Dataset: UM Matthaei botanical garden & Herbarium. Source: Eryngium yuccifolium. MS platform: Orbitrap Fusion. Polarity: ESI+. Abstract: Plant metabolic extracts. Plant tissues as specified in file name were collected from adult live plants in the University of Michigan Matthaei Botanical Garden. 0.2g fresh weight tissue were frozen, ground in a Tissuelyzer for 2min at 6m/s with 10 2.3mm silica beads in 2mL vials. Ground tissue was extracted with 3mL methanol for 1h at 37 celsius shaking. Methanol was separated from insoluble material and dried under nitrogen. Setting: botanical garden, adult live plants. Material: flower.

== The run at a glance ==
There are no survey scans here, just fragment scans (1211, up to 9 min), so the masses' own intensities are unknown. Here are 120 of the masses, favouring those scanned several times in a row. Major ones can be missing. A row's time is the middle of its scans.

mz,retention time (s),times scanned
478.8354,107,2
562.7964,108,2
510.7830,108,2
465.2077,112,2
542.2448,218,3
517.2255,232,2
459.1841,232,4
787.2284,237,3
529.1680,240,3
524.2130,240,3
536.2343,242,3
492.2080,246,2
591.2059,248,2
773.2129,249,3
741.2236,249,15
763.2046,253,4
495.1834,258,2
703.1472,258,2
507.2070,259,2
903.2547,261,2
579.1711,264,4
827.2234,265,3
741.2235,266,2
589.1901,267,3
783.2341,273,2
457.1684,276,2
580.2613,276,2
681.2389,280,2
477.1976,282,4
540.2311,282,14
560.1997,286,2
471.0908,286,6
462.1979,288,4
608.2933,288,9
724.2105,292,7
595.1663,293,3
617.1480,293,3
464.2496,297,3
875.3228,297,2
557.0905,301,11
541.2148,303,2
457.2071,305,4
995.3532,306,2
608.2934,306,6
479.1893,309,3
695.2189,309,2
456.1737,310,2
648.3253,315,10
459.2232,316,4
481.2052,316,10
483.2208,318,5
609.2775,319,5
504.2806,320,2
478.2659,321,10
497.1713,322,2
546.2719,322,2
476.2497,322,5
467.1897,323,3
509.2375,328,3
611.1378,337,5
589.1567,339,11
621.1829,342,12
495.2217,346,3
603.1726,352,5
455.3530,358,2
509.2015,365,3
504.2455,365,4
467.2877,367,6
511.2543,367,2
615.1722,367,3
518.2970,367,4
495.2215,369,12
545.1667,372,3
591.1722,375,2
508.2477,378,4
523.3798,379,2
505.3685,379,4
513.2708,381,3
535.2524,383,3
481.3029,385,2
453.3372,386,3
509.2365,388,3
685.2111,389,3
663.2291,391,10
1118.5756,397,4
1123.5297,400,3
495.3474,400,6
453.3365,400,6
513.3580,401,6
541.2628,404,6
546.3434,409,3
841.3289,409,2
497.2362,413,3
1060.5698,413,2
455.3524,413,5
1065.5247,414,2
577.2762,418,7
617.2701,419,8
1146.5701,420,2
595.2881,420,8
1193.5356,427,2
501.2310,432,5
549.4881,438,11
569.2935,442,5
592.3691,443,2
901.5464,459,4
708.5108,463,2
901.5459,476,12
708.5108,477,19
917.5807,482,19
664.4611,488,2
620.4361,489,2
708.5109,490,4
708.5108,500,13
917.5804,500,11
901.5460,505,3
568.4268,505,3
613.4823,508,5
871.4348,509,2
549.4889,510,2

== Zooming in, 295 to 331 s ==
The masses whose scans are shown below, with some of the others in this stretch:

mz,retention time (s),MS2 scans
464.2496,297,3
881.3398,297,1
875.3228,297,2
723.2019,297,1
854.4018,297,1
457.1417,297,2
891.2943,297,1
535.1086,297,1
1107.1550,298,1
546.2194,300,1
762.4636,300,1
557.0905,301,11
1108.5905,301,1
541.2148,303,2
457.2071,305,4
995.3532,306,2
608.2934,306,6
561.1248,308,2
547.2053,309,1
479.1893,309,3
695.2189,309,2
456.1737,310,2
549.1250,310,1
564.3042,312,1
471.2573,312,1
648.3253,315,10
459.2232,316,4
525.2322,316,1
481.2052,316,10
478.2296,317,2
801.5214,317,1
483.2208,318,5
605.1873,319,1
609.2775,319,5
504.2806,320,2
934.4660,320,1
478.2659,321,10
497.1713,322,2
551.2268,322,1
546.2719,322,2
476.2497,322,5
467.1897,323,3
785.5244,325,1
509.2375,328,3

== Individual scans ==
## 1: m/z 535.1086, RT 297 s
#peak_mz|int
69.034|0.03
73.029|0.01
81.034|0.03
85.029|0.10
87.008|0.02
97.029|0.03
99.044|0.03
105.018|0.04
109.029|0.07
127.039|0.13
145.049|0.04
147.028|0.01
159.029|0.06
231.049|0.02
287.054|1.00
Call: Likely UNII-Y21Y84KXUM, O=C(O)CC(=O)OCC1OC(Oc2c(-c3ccc(O)cc3)oc3cc(O)cc(O)c3c2=O)C(O)C(O)C1O or a close isomer (C24H22O14, [M+H]+). Class: Flavonoids.
Annotated peaks:
85.029 C4H5O2+
105.018 C3H5O4+
109.029 C6H5O2+
127.039 C6H7O3+
159.029 C6H7O5+
287.054 C15H11O6+

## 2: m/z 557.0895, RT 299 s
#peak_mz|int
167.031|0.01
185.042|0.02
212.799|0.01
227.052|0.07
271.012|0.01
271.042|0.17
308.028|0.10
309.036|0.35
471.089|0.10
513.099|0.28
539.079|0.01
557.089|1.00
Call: Comes out with scan 1, and together they fit one molecule, C24H22O14, as [M+H]+ there and [M+Na]+ here. That would make the ion C24H22NaO14+.
Annotated peaks:
167.031 C6H8NaO4+
185.042 C6H10NaO5+
227.052 C8H12NaO6+
271.042 C9H12NaO8+
308.028 C15H9NaO6+•
309.036 C15H10NaO6+
471.089 C21H20NaO11+ (loss of C3H2O3)
513.099 C23H22NaO12+ (loss of CO2)
539.079 C24H20NaO13+ (loss of H2O)
557.089 C24H22NaO14+ precursor

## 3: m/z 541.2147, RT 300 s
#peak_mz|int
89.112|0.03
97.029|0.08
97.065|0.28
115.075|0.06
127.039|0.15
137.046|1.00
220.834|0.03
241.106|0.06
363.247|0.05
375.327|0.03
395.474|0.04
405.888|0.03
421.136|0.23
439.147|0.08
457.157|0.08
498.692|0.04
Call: Formula candidates: C23H33N4O11+, score 0.09. By mass alone: 127.039 C6H7O3+, 97.065 C6H9O+, 97.029 C5H5O2+.

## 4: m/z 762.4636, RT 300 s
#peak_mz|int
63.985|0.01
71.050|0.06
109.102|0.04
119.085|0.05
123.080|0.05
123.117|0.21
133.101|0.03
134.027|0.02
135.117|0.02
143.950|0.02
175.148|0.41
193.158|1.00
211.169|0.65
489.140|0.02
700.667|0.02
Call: By mass alone: 123.117 C9H15+, 71.050 C4H7O+.

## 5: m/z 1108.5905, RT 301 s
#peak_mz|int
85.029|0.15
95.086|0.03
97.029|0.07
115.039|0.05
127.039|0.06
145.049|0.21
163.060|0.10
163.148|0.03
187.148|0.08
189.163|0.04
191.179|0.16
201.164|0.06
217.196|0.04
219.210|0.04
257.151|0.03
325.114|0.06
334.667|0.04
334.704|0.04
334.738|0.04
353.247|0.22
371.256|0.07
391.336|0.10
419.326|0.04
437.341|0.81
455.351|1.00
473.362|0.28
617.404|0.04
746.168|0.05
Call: [M+NH4]+ of C53H86O23; a weak lead is CC1(C)CCC2(C(=O)OC3OC(CO)C(O)C(O)C3O)CCC3(C)C(=CCC4C5(C)CCC(OC6OCC(O)C(OC7OC(CO)C(O)C(O)C7O)C6OC6OC(CO)C(O)C(O)C6O)C(C)(CO)C5CCC43C)C2C1 or something close to it. Class: Prenol lipids.
Annotated peaks:
85.029 C4H5O2+
97.029 C5H5O2+
115.039 C5H7O3+
127.039 C6H7O3+
145.049 C6H9O4+
163.060 C6H11O5+
187.148 C14H19+
191.179 C14H23+
201.164 C15H21+
217.196 C16H25+
219.210 C16H27+
325.114 C12H21O10+
353.247 C24H33O2+
391.336 C29H43+
437.341 C30H45O2+
455.351 C30H47O3+
473.362 C30H49O4+
617.404 C36H57O8+

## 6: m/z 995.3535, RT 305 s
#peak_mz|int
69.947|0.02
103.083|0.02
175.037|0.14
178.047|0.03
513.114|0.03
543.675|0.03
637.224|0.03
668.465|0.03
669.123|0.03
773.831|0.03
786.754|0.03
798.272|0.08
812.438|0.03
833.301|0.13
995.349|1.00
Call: C48H60NaO21+; most likely C48H60O21 as [M+Na]+. No structure assigned. Class: Lignan glycosides. This scan alone may not settle the call.
Annotated peaks:
175.037 C8H8NaO3+
637.224 C32H38NaO12+
995.349 C48H60NaO21+ precursor
Structure candidates for C48H60O21 [M+Na]+, most likely first:
COc1cc(C(O)C(CO)Oc2c(OC)cc(C3OCC4C(c5cc(OC)c(OC(CO)C(O)c6ccc(OC7OC(CO)C(O)C(O)C7O)c(OC)c6)c(OC)c5)OCC34)cc2OC)ccc1O (in silico): 0.06
COc1cc(C(O)C(CO)Oc2c(OC)cc(C3CC4OC(c5cc(OC)c(OC(CO)C(O)c6ccc(OC7OC(CO)C(O)C(O)C7O)c(OC)c6)c(OC)c5)CC4O3)cc2OC)ccc1O (in silico): 0.05
something else: 0.89

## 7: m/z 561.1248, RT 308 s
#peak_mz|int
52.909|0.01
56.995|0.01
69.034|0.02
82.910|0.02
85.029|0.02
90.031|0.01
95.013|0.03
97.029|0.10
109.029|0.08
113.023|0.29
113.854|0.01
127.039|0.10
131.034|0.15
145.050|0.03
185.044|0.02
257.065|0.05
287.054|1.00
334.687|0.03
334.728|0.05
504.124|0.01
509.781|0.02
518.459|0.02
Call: C26H25O14+; most likely C26H24O14 as [M+H]+. No structure assigned. Class: Flavonoids.
Annotated peaks:
97.029 C5H5O2+
109.029 C6H5O2+
113.023 C5H5O3+
127.039 C6H7O3+
131.034 C5H7O4+
257.065 C11H13O7+
287.054 C15H11O6+
Structure candidates for C26H24O14 [M+H]+, most likely first:
C=C(CC(=O)O)C(=O)OCC1OC(Oc2c(-c3ccc(O)cc3)oc3cc(O)cc(O)c3c2=O)C(O)C(O)C1O (in silico): 0.11
something else: 0.89

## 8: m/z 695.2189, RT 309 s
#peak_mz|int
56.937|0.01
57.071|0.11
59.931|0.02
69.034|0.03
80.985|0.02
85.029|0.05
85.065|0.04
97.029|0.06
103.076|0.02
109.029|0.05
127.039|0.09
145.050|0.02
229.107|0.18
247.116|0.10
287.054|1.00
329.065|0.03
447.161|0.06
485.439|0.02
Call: C32H39O17+; most likely C32H38O17 as [M+H]+. No structure assigned.
Annotated peaks:
57.071 C4H9+
85.029 C4H5O2+
85.065 C5H9O+
97.029 C5H5O2+
109.029 C6H5O2+
127.039 C6H7O3+
229.107 C11H17O5+
287.054 C15H11O6+

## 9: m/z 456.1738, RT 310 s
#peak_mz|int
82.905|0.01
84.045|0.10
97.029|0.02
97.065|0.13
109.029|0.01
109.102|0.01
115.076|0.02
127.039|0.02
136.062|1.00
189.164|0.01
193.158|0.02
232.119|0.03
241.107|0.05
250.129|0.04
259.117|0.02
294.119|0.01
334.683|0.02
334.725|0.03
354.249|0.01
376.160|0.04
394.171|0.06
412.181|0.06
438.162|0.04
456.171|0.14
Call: By mass alone: 97.065 C6H9O+, 84.045 C4H6NO+.

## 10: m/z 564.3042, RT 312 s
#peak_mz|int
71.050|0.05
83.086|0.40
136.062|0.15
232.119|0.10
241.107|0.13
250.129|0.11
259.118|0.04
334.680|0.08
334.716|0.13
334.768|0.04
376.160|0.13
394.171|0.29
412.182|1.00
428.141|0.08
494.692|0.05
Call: Formula candidates: C26H46NO12+, score 0.13. By mass alone: 83.086 C6H11+, 71.050 C4H7O+.

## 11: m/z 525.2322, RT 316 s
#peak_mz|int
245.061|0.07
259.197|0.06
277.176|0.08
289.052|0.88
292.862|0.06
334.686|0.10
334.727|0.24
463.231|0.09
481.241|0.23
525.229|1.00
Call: C24H38NaO11+; most likely C24H38O11 as [M+Na]+. No structure assigned.
Annotated peaks:
245.061 C17H9O2+
289.052 C9H14NaO9+
463.231 C23H36NaO8+ (loss of CH2O3)
481.241 C23H38NaO9+ (loss of CO2)
525.229 C24H38NaO11+ precursor

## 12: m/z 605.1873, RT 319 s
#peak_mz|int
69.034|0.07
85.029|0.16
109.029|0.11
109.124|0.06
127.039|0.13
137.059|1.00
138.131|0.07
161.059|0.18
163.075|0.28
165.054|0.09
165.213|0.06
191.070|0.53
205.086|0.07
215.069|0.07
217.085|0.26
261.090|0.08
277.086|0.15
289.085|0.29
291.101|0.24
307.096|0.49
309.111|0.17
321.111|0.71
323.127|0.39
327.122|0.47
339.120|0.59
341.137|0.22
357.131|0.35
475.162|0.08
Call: C29H33O14+; most likely C29H32O14 as [M+H]+. No structure assigned.
Annotated peaks:
69.034 C4H5O+
85.029 C4H5O2+
109.029 C6H5O2+
127.039 C6H7O3+
137.059 C8H9O2+
161.059 C10H9O2+
163.075 C10H11O2+
165.054 C9H9O3+
191.070 C11H11O3+
205.086 C12H13O3+
217.085 C13H13O3+
277.086 C18H13O3+
289.085 C19H13O3+
291.101 C19H15O3+
307.096 C19H15O4+
321.111 C20H17O4+
323.127 C20H19O4+
327.122 C19H19O5+
475.162 C24H27O10+

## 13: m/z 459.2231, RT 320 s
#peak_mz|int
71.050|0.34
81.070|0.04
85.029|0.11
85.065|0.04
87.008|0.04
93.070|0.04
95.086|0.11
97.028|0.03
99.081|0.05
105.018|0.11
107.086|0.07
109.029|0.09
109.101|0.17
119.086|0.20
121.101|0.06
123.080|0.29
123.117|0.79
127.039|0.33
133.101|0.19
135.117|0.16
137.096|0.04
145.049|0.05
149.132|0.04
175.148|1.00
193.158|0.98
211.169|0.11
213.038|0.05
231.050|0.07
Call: Best ion formula, uncertain: C22H35O10+.
Annotated peaks:
71.050 C4H7O+
81.070 C6H9+
85.029 C4H5O2+
85.065 C5H9O+
95.086 C7H11+
99.081 C6H11O+
105.018 C3H5O4+
107.086 C8H11+
109.029 C6H5O2+
109.101 C8H13+
119.086 C9H11+
121.101 C9H13+
123.080 C8H11O+
123.117 C9H15+
127.039 C6H7O3+
133.101 C10H13+
135.117 C10H15+
137.096 C9H13O+
145.049 C6H9O4+
149.132 C11H17+
175.148 C13H19+
193.158 C13H21O+
211.169 C13H23O2+
231.050 C9H11O7+

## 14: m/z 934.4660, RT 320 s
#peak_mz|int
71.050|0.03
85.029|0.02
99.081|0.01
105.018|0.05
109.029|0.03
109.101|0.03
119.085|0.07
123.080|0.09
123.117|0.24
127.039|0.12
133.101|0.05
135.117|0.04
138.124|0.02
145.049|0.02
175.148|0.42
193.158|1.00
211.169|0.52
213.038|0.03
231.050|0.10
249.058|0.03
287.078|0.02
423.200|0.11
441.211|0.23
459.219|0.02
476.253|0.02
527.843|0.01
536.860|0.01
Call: [2M+NH4]+ of C22H34O10; a weak lead is CC1=CC(=O)CC(C)(C)C1CCC(C)OC1OC(COC(=O)CC(=O)O)C(O)C(O)C1O or something close to it. Class: Fatty Acyls. Another ion of the same compound would help confirm this.
Annotated peaks:
105.018 C3H5O4+
119.085 C9H11+
123.080 C8H11O+
123.117 C9H15+
127.039 C6H7O3+
133.101 C10H13+
135.117 C10H15+
175.148 C13H19+
193.158 C13H21O+
211.169 C13H23O2+
231.050 C9H11O7+
423.200 C22H31O8+
441.211 C22H33O9+

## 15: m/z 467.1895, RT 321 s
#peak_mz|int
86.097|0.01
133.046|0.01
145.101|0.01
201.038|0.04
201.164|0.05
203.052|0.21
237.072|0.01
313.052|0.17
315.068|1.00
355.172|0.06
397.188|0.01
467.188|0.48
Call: C21H32NaO10+; most likely C21H32O10 as [M+Na]+. No structure assigned.
Annotated peaks:
201.038 C6H10NaO6+
201.164 C15H21+
203.052 C6H12NaO6+
313.052 C11H14NaO9+
315.068 C11H16NaO9+
355.172 C16H28NaO7+
467.188 C21H32NaO10+ precursor

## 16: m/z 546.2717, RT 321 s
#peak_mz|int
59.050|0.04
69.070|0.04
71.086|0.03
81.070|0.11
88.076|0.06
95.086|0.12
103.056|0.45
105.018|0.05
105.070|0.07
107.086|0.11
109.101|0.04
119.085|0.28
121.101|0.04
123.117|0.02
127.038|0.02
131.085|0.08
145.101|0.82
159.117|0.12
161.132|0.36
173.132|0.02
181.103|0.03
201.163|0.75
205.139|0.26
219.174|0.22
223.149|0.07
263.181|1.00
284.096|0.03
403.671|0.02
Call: Best ion formula, uncertain: C26H44NO9S+.
Annotated peaks:
81.070 C6H9+
95.086 C7H11+
105.018 C3H5O4+
105.070 C8H9+
107.086 C8H11+
119.085 C9H11+
131.085 C10H11+
145.101 C11H13+
159.117 C12H15+
161.132 C12H17+
201.163 C15H21+
219.174 C15H23O+
223.149 C17H19+
263.181 C20H23+

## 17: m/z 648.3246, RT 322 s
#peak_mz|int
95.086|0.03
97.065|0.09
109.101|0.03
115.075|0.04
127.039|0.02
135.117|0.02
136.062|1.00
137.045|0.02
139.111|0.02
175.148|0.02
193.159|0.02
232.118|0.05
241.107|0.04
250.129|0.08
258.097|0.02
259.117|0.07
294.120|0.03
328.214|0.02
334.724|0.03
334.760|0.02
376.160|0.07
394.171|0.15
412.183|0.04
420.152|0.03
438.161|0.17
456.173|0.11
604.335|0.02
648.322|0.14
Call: Best ion formula, uncertain: C30H50NO14+. This scan alone may not settle the call.

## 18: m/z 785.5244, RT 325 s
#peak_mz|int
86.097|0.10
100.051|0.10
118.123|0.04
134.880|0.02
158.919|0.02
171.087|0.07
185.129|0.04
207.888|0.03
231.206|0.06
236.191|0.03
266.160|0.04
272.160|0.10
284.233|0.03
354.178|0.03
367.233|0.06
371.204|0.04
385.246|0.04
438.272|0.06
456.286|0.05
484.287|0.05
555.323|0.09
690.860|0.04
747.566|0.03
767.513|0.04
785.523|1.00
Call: Precursor loses H2O to 767.513. By mass alone: 171.087 C6H11N4O2+, 118.123 C6H16NO+, 86.097 C5H12N+. Commonly read as 86.097 (leucine or isoleucine immonium), though other structures fit.

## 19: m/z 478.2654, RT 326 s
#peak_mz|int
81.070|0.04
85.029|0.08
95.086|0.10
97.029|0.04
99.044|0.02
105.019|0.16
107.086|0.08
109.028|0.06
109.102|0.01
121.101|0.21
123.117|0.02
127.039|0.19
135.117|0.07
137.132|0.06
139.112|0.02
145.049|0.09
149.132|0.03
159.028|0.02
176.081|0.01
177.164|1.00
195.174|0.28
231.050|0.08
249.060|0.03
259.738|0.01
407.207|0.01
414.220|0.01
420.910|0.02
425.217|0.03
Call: C22H40NO10+; most likely C22H36O10 as [M+NH4]+. No structure assigned.
Annotated peaks:
85.029 C4H5O2+
95.086 C7H11+
97.029 C5H5O2+
105.019 C3H5O4+
107.086 C8H11+
109.028 C6H5O2+
121.101 C9H13+
127.039 C6H7O3+
135.117 C10H15+
137.132 C10H17+
145.049 C6H9O4+
177.164 C13H21+
195.174 C13H23O+
231.050 C9H11O7+

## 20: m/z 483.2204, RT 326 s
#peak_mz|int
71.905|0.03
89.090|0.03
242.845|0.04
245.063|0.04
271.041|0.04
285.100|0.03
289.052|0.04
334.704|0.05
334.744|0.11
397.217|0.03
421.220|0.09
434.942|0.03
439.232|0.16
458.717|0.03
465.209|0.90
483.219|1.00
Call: Comes out with scan 19, and together they fit one molecule, C22H36O10, as [M+NH4]+ there and [M+Na]+ here. The ion is then C22H36NaO10+.
Annotated peaks:
245.063 C8H14NaO7+
421.220 C21H34NaO7+ (loss of CH2O3)
439.232 C21H36NaO8+ (loss of CO2)
465.209 C22H34NaO9+ (loss of H2O)
483.219 C22H36NaO10+ precursor

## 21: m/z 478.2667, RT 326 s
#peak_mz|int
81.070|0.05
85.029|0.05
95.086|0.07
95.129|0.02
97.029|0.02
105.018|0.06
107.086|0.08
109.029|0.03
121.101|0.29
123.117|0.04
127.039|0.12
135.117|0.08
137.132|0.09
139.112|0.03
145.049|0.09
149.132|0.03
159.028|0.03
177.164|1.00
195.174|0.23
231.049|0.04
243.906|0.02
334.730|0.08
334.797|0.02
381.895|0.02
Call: C22H40NO10+; most likely C22H36O10 as [M+NH4]+. No structure assigned.
Annotated peaks:
81.070 C6H9+
85.029 C4H5O2+
95.086 C7H11+
105.018 C3H5O4+
107.086 C8H11+
121.101 C9H13+
127.039 C6H7O3+
135.117 C10H15+
137.132 C10H17+
145.049 C6H9O4+
177.164 C13H21+
195.174 C13H23O+
231.049 C9H11O7+

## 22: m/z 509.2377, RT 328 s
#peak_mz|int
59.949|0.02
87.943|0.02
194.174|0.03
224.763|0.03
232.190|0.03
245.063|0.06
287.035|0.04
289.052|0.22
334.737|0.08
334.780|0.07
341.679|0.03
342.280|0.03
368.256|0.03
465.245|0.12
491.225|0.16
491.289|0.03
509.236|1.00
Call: C24H38NaO10+; most likely C24H38O10 as [M+Na]+. No structure assigned. This scan alone may not settle the call.
Annotated peaks:
245.063 C8H14NaO7+
289.052 C9H14NaO9+
368.256 C21H36O5+•
465.245 C23H38NaO8+ (loss of CO2)
491.225 C24H36NaO9+ (loss of H2O)
509.236 C24H38NaO10+ precursor

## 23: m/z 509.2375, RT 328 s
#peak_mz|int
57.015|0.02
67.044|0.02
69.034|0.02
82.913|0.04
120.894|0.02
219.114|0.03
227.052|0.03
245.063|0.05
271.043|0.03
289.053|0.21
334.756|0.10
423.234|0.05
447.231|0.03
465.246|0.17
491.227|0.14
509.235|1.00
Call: C24H38NaO10+; most likely C24H38O10 as [M+Na]+. No structure assigned.
Annotated peaks:
69.034 C4H5O+
227.052 C8H12NaO6+
245.063 C8H14NaO7+
271.043 C9H12NaO8+
289.053 C9H14NaO9+
423.234 C21H36NaO7+ (loss of C3H2O3)
465.246 C23H38NaO8+ (loss of CO2)
491.227 C24H36NaO9+ (loss of H2O)
509.235 C24H38NaO10+ precursor

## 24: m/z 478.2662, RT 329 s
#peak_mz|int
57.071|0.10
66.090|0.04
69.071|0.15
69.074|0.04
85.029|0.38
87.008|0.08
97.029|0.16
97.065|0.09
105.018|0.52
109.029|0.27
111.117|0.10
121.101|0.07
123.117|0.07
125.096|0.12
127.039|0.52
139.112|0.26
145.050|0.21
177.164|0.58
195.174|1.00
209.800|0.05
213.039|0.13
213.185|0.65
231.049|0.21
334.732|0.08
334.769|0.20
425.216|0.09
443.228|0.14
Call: C22H40NO10+; most likely C22H36O10 as [M+NH4]+. No structure assigned.
Annotated peaks:
57.071 C4H9+
69.071 C5H9+
85.029 C4H5O2+
87.008 C3H3O3+
97.029 C5H5O2+
97.065 C6H9O+
105.018 C3H5O4+
109.029 C6H5O2+
111.117 C8H15+
121.101 C9H13+
123.117 C9H15+
125.096 C8H13O+
127.039 C6H7O3+
139.112 C9H15O+
145.050 C6H9O4+
177.164 C13H21+
195.174 C13H23O+
213.039 C9H9O6+
213.185 C13H25O2+
231.049 C9H11O7+
425.216 C22H33O8+ (loss of 2 H2O + NH3)
443.228 C22H35O9+ (loss of H2O + NH3)

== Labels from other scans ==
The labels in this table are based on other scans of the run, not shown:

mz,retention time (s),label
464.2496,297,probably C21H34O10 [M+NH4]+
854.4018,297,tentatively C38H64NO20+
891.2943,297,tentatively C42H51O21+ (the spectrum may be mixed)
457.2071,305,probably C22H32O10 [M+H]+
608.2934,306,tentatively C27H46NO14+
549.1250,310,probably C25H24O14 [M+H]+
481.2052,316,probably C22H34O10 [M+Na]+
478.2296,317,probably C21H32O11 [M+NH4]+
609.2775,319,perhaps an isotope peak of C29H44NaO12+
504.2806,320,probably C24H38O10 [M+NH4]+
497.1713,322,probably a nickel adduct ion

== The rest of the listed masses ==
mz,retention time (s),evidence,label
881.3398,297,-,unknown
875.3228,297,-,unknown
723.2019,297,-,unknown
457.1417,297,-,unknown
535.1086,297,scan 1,"likely UNII-Y21Y84KXUM or an isomer, C24H22O14 [M+H]+"
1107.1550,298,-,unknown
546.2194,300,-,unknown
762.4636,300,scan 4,unknown
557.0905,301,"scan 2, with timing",probably [M+Na]+ of the molecule that gives 535.1086 (likely UNII-Y21Y84KXUM or an isomer)
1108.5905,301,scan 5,"tentatively CC1(C)CCC2(C(=O)OC3OC(CO)C(O)C(O)C3O)CCC3(C)C(=CCC4C5(C)CCC(OC6OCC(O)C(OC7OC(CO)C(O)C(O)C7O)C6OC6OC(CO)C(O)C(O)C6O)C(C)(CO)C5CCC43C)C2C1 or an isomer, C53H86O23 [M+NH4]+"
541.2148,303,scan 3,unknown
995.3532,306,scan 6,probably C48H60O21 [M+Na]+
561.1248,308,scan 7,probably C26H24O14 [M+H]+
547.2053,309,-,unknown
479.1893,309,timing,probably [M+Na]+ of the molecule that gives 457.2071 (C22H32O10)
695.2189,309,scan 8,probably C32H38O17 [M+H]+
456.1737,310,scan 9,unknown
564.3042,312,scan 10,unknown
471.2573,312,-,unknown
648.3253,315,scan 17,tentatively C30H50NO14+
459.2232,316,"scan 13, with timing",probably [M+H]+ of the molecule that gives 934.4660 (C22H34O10)
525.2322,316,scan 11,probably C24H38O11 [M+Na]+
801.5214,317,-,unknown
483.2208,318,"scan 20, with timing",probably [M+Na]+ of the molecule that gives 478.2659 (C22H36O10)
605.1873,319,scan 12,probably C29H32O14 [M+H]+
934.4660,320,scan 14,"tentatively CC1=CC(=O)CC(C)(C)C1CCC(C)OC1OC(COC(=O)CC(=O)O)C(O)C(O)C1O or an isomer, C22H34O10 [2M+NH4]+"
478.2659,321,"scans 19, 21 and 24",probably C22H36O10 [M+NH4]+
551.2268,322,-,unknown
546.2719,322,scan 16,tentatively C26H44NO9S+
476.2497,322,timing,probably [M+NH4]+ of the molecule that gives 934.4660 (C22H34O10)
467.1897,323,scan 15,probably C21H32O10 [M+Na]+
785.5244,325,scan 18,unknown
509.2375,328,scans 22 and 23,probably C24H38O10 [M+Na]+

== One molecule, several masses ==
- At 297 s, 2 masses probably come from one molecule, likely UNII-Y21Y84KXUM or an isomer (C24H22O14): 535.1086 [M+H]+ and 557.0905 [M+Na]+.
- At 305 s, 2 masses probably come from one molecule, C22H32O10: 457.2071 [M+H]+ and 479.1893 [M+Na]+.
- At 320 s, 3 masses probably come from one molecule, tentatively CC1=CC(=O)CC(C)(C)C1CCC(C)OC1OC(COC(=O)CC(=O)O)C(O)C(O)C1O or an isomer (C22H34O10): 934.4660 [2M+NH4]+, 459.2232 [M+H]+ and 476.2497 [M+NH4]+.
- At 321 s, 2 masses probably come from one molecule, C22H36O10: 478.2659 [M+NH4]+ and 483.2208 [M+Na]+.